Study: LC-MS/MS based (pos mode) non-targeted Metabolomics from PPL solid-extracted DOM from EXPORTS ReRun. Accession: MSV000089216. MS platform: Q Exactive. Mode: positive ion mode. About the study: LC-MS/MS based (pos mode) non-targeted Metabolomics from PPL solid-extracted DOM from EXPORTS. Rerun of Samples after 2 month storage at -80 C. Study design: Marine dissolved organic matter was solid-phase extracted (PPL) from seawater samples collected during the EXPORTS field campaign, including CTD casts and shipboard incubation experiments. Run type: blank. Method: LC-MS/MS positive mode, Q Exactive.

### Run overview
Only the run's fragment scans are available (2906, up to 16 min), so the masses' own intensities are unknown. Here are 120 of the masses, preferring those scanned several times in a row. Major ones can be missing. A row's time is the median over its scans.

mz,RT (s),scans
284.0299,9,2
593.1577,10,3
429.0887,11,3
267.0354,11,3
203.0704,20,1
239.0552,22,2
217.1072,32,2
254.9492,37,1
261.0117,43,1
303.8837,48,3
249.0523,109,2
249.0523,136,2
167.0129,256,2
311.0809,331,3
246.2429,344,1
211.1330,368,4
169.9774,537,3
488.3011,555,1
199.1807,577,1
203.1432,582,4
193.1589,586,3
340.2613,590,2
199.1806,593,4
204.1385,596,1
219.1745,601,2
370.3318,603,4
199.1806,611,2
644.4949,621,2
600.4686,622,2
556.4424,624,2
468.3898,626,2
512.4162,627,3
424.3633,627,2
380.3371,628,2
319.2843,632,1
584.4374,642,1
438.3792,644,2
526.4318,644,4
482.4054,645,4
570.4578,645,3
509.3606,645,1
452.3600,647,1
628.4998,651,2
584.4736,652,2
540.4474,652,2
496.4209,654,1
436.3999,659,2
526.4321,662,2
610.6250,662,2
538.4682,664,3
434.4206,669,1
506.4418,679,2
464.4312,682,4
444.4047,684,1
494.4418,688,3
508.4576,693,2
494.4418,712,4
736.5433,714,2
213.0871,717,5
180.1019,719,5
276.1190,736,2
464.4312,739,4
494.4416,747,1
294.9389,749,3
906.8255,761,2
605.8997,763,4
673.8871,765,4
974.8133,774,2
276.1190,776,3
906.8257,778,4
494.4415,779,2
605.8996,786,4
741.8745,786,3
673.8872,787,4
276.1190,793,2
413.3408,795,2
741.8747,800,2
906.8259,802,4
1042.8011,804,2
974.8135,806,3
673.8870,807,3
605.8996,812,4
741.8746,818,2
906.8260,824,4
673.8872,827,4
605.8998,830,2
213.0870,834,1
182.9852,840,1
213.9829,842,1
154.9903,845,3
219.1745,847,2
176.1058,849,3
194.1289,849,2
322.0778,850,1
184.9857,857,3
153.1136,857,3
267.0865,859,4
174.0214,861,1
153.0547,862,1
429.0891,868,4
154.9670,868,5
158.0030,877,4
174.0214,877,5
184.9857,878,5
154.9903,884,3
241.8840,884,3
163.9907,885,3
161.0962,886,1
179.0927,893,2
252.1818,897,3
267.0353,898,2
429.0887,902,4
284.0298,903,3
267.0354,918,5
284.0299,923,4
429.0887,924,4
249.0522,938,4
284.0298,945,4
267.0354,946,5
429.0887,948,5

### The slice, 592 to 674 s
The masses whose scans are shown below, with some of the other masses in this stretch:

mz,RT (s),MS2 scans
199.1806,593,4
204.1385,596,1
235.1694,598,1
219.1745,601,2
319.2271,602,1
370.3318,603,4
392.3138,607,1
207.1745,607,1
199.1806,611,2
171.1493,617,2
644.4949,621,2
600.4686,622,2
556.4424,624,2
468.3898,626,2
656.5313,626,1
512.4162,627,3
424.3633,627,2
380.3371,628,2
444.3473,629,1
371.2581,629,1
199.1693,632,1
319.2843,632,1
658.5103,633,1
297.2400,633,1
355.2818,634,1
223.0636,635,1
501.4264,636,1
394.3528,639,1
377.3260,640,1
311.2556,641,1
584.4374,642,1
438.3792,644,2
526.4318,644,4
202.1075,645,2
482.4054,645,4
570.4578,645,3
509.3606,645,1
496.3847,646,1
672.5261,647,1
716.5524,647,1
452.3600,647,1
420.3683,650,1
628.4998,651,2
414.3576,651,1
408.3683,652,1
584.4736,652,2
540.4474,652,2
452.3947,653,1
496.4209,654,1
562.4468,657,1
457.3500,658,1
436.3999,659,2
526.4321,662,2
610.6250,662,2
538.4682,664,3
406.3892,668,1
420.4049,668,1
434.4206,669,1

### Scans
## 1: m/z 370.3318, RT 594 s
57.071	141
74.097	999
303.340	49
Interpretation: C22H44NO3+; most likely C22H43NO3 as [M+H]+. No structure assigned. Confidence 0.82.
Peaks:
74.097 = C4H12N+
57.071 = C4H9+

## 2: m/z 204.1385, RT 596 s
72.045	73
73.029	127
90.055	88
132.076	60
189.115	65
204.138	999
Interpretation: Best ion formula, uncertain: C13H18NO+.

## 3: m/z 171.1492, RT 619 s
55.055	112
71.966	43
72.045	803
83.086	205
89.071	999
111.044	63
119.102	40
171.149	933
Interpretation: C9H19N2O+; most likely C9H18N2O as [M+H]+. No structure assigned. Confidence 0.90.
Possible structures for C9H18N2O [M+H]+ (probability):
0.14 3-Cyclohexyl-1,1-dimethylurea, CN(C)C(=O)NC1CCCCC1
0.86 something else
Peaks:
171.149 = C9H19N2O+ (precursor)
89.071 = C3H9N2O+ loss of C6H10
83.086 = C6H11+ loss of C3H8N2O
72.045 = C3H6NO+ loss of C6H13N
55.055 = C4H7+

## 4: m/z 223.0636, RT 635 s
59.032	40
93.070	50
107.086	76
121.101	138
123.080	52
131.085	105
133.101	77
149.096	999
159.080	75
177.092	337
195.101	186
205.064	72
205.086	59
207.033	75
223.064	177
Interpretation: Fragments with one fitting formula: 107.086 C8H11+. No confident formula. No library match.

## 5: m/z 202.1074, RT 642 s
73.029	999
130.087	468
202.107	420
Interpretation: C9H16NO4+; most likely C9H15NO4 as [M+H]+. No structure assigned. Confidence 0.89.
Peaks:
202.107 = C9H16NO4+ (precursor)
130.087 = C6H12NO2+ loss of C3H4O2
73.029 = C3H5O2+

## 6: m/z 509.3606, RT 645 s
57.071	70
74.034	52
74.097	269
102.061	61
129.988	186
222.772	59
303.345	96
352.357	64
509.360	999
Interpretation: Fragments with one fitting formula: 74.097 C4H12N+, 57.071 C4H9+. No confident formula. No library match.

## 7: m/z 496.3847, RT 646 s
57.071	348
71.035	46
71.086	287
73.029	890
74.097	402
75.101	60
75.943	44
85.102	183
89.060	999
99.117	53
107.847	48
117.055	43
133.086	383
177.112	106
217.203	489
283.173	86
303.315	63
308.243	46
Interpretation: Ion formula C25H54NO8+; adduct and structure open. This scan alone may not settle the call. Confidence 0.93.
Peaks:
133.086 = C6H13O3+
117.055 = C5H9O3+
99.117 = C7H15+
89.060 = C4H9O2+
85.102 = C6H13+
73.029 = C3H5O2+
71.086 = C5H11+
57.071 = C4H9+

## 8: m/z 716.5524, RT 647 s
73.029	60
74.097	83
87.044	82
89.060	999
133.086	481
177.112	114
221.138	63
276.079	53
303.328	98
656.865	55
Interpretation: C36H78NO12+; most likely C36H74O12 as [M+NH4]+. No structure assigned. Confidence 0.74. Class: Organooxygen compounds.
Possible structures for C36H74O12 [M+NH4]+ (probability):
0.46 CCCCCCCCCCCCCCOCCOCCOCCOCCOCCOCCOCCOCCOCCOCCOCCO
0.54 something else
Peaks:
133.086 = C6H13O3+
89.060 = C4H9O2+
87.044 = C4H7O2+
73.029 = C3H5O2+

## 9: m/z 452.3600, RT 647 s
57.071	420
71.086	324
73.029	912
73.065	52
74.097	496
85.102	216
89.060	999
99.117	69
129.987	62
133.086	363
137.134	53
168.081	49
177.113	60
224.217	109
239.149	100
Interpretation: Best ion formula, uncertain: C23H50NO7+. Confidence 0.53.
Peaks:
239.149 = C10H23O6+
177.113 = C8H17O4+
137.134 = C10H17+
133.086 = C6H13O3+
99.117 = C7H15+
89.060 = C4H9O2+
85.102 = C6H13+
73.065 = C4H9O+
73.029 = C3H5O2+
71.086 = C5H11+
57.071 = C4H9+

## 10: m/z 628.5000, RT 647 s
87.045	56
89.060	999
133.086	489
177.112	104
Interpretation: [M+NH4]+ of C32H66O10; a weak lead is CCCCCCCCCCCCCCOCCOCCOCCOCCOCCOCCOCCOCCOCCO or something close to it. Confidence 0.66. Class: Organooxygen compounds.
Peaks:
177.112 = C8H17O4+
133.086 = C6H13O3+
89.060 = C4H9O2+
87.045 = C4H7O2+

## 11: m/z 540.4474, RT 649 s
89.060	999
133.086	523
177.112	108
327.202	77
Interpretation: [M+NH4]+ of C28H58O8; a weak lead is CCCCCCCCCCCCCCOCCOCCOCCOCCOCCOCCOCCO or something close to it. Confidence 0.60.
Peaks:
327.202 = C14H31O8+

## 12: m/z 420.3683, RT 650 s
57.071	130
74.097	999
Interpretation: Best ion formula, uncertain: C23H50NO5+. This ion alone may not settle the call. Confidence 0.89.
Peaks:
74.097 = C4H12N+
57.071 = C4H9+

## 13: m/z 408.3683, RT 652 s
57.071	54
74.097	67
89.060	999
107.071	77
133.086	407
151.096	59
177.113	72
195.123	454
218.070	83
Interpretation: [M+NH4]+ of C22H46O5; a weak lead is 2-[2-[2-(2-tetradecoxyethoxy)ethoxy]ethoxy]ethanol, CCCCCCCCCCCCCCOCCOCCOCCOCCO or something close to it. Confidence 0.64. Class: Organooxygen compounds.
Peaks:
195.123 = C8H19O5+
151.096 = C6H15O4+
107.071 = C4H11O3+
57.071 = C4H9+

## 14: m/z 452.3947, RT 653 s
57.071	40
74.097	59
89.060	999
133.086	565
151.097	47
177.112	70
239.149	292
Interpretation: [M+NH4]+ of C24H50O6; probably CCCCCCCCCCCCCCOCCOCCOCCOCCOCCO or a near isomer. Confidence 0.75. Class: Organooxygen compounds.
Peaks:
239.149 = C10H23O6+
151.097 = C6H15O4+
57.071 = C4H9+

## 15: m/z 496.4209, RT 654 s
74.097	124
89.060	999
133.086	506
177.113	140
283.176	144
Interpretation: C26H58NO7+; most likely C26H54O7 as [M+NH4]+. No structure assigned. Confidence 0.90. Class: Organooxygen compounds.
Peaks:
283.176 = C12H27O7+

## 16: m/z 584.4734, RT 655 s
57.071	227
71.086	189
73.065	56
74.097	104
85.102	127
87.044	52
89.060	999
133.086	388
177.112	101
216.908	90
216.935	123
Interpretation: [M+NH4]+ of C30H62O9; a weak lead is CCCCCCCCCCCCCCOCCOCCOCCOCCOCCOCCOCCOCCO or something close to it. Confidence 0.59. Class: Organooxygen compounds.
Peaks:
177.112 = C8H17O4+
133.086 = C6H13O3+
89.060 = C4H9O2+
87.044 = C4H7O2+
85.102 = C6H13+
73.065 = C4H9O+
71.086 = C5H11+
57.071 = C4H9+

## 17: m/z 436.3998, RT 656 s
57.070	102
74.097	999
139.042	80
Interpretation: Ion formula C24H54NO5+; adduct and structure open. Confidence 0.97. Class: Organooxygen compounds. This scan alone may not settle the call.
Peaks:
57.070 = C4H9+

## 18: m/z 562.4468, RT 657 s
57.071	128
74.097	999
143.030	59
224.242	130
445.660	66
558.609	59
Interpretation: Best ion formula, uncertain: C34H60NO5+. Confidence 0.68.
Peaks:
74.097 = C4H12N+
57.071 = C4H9+

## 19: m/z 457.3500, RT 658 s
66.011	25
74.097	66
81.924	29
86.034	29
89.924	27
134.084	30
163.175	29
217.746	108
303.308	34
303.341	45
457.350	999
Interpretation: Appears at about the same time as scan 14, and the two masses fit one molecule, C24H50O6, as [M+NH4]+ there and [M+Na]+ here. So this ion is probably C24H50NaO6+.

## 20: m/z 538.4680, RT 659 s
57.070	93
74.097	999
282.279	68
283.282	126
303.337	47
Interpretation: Best ion formula, uncertain: C29H64NO7+. This scan alone may not settle the call. Confidence 0.79.
Peaks:
282.279 = C18H36NO+
57.070 = C4H9+

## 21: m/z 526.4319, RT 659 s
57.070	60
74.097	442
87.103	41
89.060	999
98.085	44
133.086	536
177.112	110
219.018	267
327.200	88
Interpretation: Best ion formula, uncertain: C27H60NO8+. Confidence 0.62. Class: Organooxygen compounds.
Peaks:
57.070 = C4H9+

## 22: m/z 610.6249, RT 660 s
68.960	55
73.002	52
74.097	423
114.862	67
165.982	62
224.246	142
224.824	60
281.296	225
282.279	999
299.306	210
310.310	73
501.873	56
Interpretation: Formula candidates: C38H80N3O2+ 0.68. The first would be C38H79N3O2 as [M+H]+. Under C38H80N3O2+: assigned product ions: 299.306 C18H39N2O+, 282.279 C18H36NO+, 281.296 C18H37N2+, 74.097 C4H12N+. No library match.

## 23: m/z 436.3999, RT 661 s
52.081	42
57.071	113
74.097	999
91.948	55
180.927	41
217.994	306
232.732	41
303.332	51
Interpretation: Ion formula C24H54NO5+; adduct and structure open. This scan alone may not settle the call. Confidence 0.97.
Peaks:
57.071 = C4H9+

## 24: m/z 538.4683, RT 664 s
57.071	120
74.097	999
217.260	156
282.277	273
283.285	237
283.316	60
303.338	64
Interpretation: Best ion formula, uncertain: C29H64NO7+. This scan alone may not settle the call. Confidence 0.79.
Peaks:
57.071 = C4H9+

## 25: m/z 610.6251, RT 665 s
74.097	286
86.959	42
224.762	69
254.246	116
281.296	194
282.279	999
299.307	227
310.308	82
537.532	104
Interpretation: Formula candidates: C38H80N3O2+ 0.75. The first would be C38H79N3O2 as [M+H]+. Under C38H80N3O2+: peaks explained: 299.307 C18H39N2O+, 282.279 C18H36NO+, 281.296 C18H37N2+, 74.097 C4H12N+. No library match.

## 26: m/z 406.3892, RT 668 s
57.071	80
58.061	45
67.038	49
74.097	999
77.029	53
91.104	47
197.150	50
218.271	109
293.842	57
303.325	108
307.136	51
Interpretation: Fragments with one fitting formula: 74.097 C4H12N+, 57.071 C4H9+. No confident formula. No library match.

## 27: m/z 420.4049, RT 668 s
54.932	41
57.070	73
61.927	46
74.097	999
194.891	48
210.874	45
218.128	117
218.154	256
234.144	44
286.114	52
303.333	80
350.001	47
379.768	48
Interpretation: Fragments with one fitting formula: 74.097 C4H12N+, 57.070 C4H9+. No confident formula. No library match.

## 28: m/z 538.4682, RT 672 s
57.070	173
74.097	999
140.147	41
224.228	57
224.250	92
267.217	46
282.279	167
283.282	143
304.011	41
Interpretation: Best ion formula, uncertain: C29H64NO7+. This scan alone may not settle the call. Confidence 0.79.
Peaks:
282.279 = C18H36NO+
57.070 = C4H9+

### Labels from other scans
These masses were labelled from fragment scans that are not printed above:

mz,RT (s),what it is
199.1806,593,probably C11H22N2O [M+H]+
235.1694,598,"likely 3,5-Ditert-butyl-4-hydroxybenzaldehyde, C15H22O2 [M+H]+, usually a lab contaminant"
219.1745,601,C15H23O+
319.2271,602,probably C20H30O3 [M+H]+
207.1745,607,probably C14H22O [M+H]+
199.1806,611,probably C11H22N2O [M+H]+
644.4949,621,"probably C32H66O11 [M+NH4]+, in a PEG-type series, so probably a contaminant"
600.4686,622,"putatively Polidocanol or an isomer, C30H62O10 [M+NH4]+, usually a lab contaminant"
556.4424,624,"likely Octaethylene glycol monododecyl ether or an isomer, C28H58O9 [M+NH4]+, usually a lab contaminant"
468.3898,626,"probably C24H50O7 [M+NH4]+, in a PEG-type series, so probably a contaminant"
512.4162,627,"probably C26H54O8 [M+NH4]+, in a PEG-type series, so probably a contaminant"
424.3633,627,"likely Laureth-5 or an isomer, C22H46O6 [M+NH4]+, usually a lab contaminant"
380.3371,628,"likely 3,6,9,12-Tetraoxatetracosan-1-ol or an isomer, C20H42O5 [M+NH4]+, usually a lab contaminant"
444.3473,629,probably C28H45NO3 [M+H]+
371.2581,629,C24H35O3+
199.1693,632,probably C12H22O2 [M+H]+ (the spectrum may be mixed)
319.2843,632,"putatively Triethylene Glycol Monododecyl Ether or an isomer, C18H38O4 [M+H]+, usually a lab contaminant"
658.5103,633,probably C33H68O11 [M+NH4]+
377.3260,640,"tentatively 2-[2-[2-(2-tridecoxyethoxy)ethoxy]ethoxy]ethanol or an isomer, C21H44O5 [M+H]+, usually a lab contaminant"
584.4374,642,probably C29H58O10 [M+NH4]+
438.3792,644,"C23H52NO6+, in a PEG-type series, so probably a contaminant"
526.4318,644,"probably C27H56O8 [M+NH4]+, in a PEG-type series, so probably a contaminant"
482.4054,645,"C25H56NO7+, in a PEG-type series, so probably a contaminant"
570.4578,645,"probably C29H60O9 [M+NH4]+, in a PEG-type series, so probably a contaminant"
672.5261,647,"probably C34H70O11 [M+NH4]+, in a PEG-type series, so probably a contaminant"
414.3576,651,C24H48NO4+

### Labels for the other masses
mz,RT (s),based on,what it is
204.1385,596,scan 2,tentatively C13H18NO+
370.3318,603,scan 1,probably C22H43NO3 [M+H]+
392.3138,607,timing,probably [M+Na]+ of the molecule that gives 370.3318 (C22H43NO3)
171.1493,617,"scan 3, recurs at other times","probably C9H18N2O [M+H]+ (perhaps background, or a peak's tail)"
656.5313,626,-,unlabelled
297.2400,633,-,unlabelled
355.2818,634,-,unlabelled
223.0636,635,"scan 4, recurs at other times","unlabelled (perhaps background, or a peak's tail)"
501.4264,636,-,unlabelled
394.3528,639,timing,"probably [M+NH4]+ of the molecule that gives 377.3260 (C21H44O5), usually a lab contaminant"
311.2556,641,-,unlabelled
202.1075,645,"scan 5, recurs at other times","probably C9H15NO4 [M+H]+ (perhaps background, or a peak's tail)"
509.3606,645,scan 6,unlabelled
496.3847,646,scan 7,probably C25H54NO8+
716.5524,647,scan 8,"probably C36H74O12 [M+NH4]+, in a PEG-type series, so probably a contaminant"
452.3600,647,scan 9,tentatively C23H50NO7+
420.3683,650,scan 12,tentatively C23H50NO5+
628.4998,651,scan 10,"tentatively CCCCCCCCCCCCCCOCCOCCOCCOCCOCCOCCOCCOCCOCCO or an isomer, C32H66O10 [M+NH4]+, usually a lab contaminant"
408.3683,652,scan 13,"tentatively 2-[2-[2-(2-tetradecoxyethoxy)ethoxy]ethoxy]ethanol or an isomer, C22H46O5 [M+NH4]+, usually a lab contaminant"
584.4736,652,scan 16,"tentatively CCCCCCCCCCCCCCOCCOCCOCCOCCOCCOCCOCCOCCO or an isomer, C30H62O9 [M+NH4]+, usually a lab contaminant"
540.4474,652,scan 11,"tentatively CCCCCCCCCCCCCCOCCOCCOCCOCCOCCOCCOCCO or an isomer, C28H58O8 [M+NH4]+, usually a lab contaminant"
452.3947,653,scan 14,"likely CCCCCCCCCCCCCCOCCOCCOCCOCCOCCO or an isomer, C24H50O6 [M+NH4]+, usually a lab contaminant"
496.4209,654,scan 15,"probably C26H54O7 [M+NH4]+, in a PEG-type series, so probably a contaminant"
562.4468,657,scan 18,tentatively C34H60NO5+
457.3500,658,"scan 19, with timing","probably [M+Na]+ of the molecule that gives 452.3947 (likely CCCCCCCCCCCCCCOCCOCCOCCOCCOCCO or an isomer), usually a lab contaminant"
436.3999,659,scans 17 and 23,"probably C24H54NO5+, in a PEG-type series, so probably a contaminant"
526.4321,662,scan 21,"tentatively C27H60NO8+, in a PEG-type series, so probably a contaminant"
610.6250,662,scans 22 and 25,unlabelled
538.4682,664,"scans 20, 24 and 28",tentatively C29H64NO7+
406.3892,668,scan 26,unlabelled
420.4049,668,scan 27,unlabelled
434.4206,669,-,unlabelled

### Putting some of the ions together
- At 603 s, 2 masses probably come from one molecule, C22H43NO3: 370.3318 [M+H]+ and 392.3138 [M+Na]+.
- At 640 s, 2 masses probably come from one molecule, tentatively 2-[2-[2-(2-tridecoxyethoxy)ethoxy]ethoxy]ethanol or an isomer (C21H44O5), usually a lab contaminant: 377.3260 [M+H]+ and 394.3528 [M+NH4]+.
- At 653 s, 2 masses probably come from one molecule, likely CCCCCCCCCCCCCCOCCOCCOCCOCCOCCO or an isomer (C24H50O6), usually a lab contaminant: 452.3947 [M+NH4]+ and 457.3500 [M+Na]+.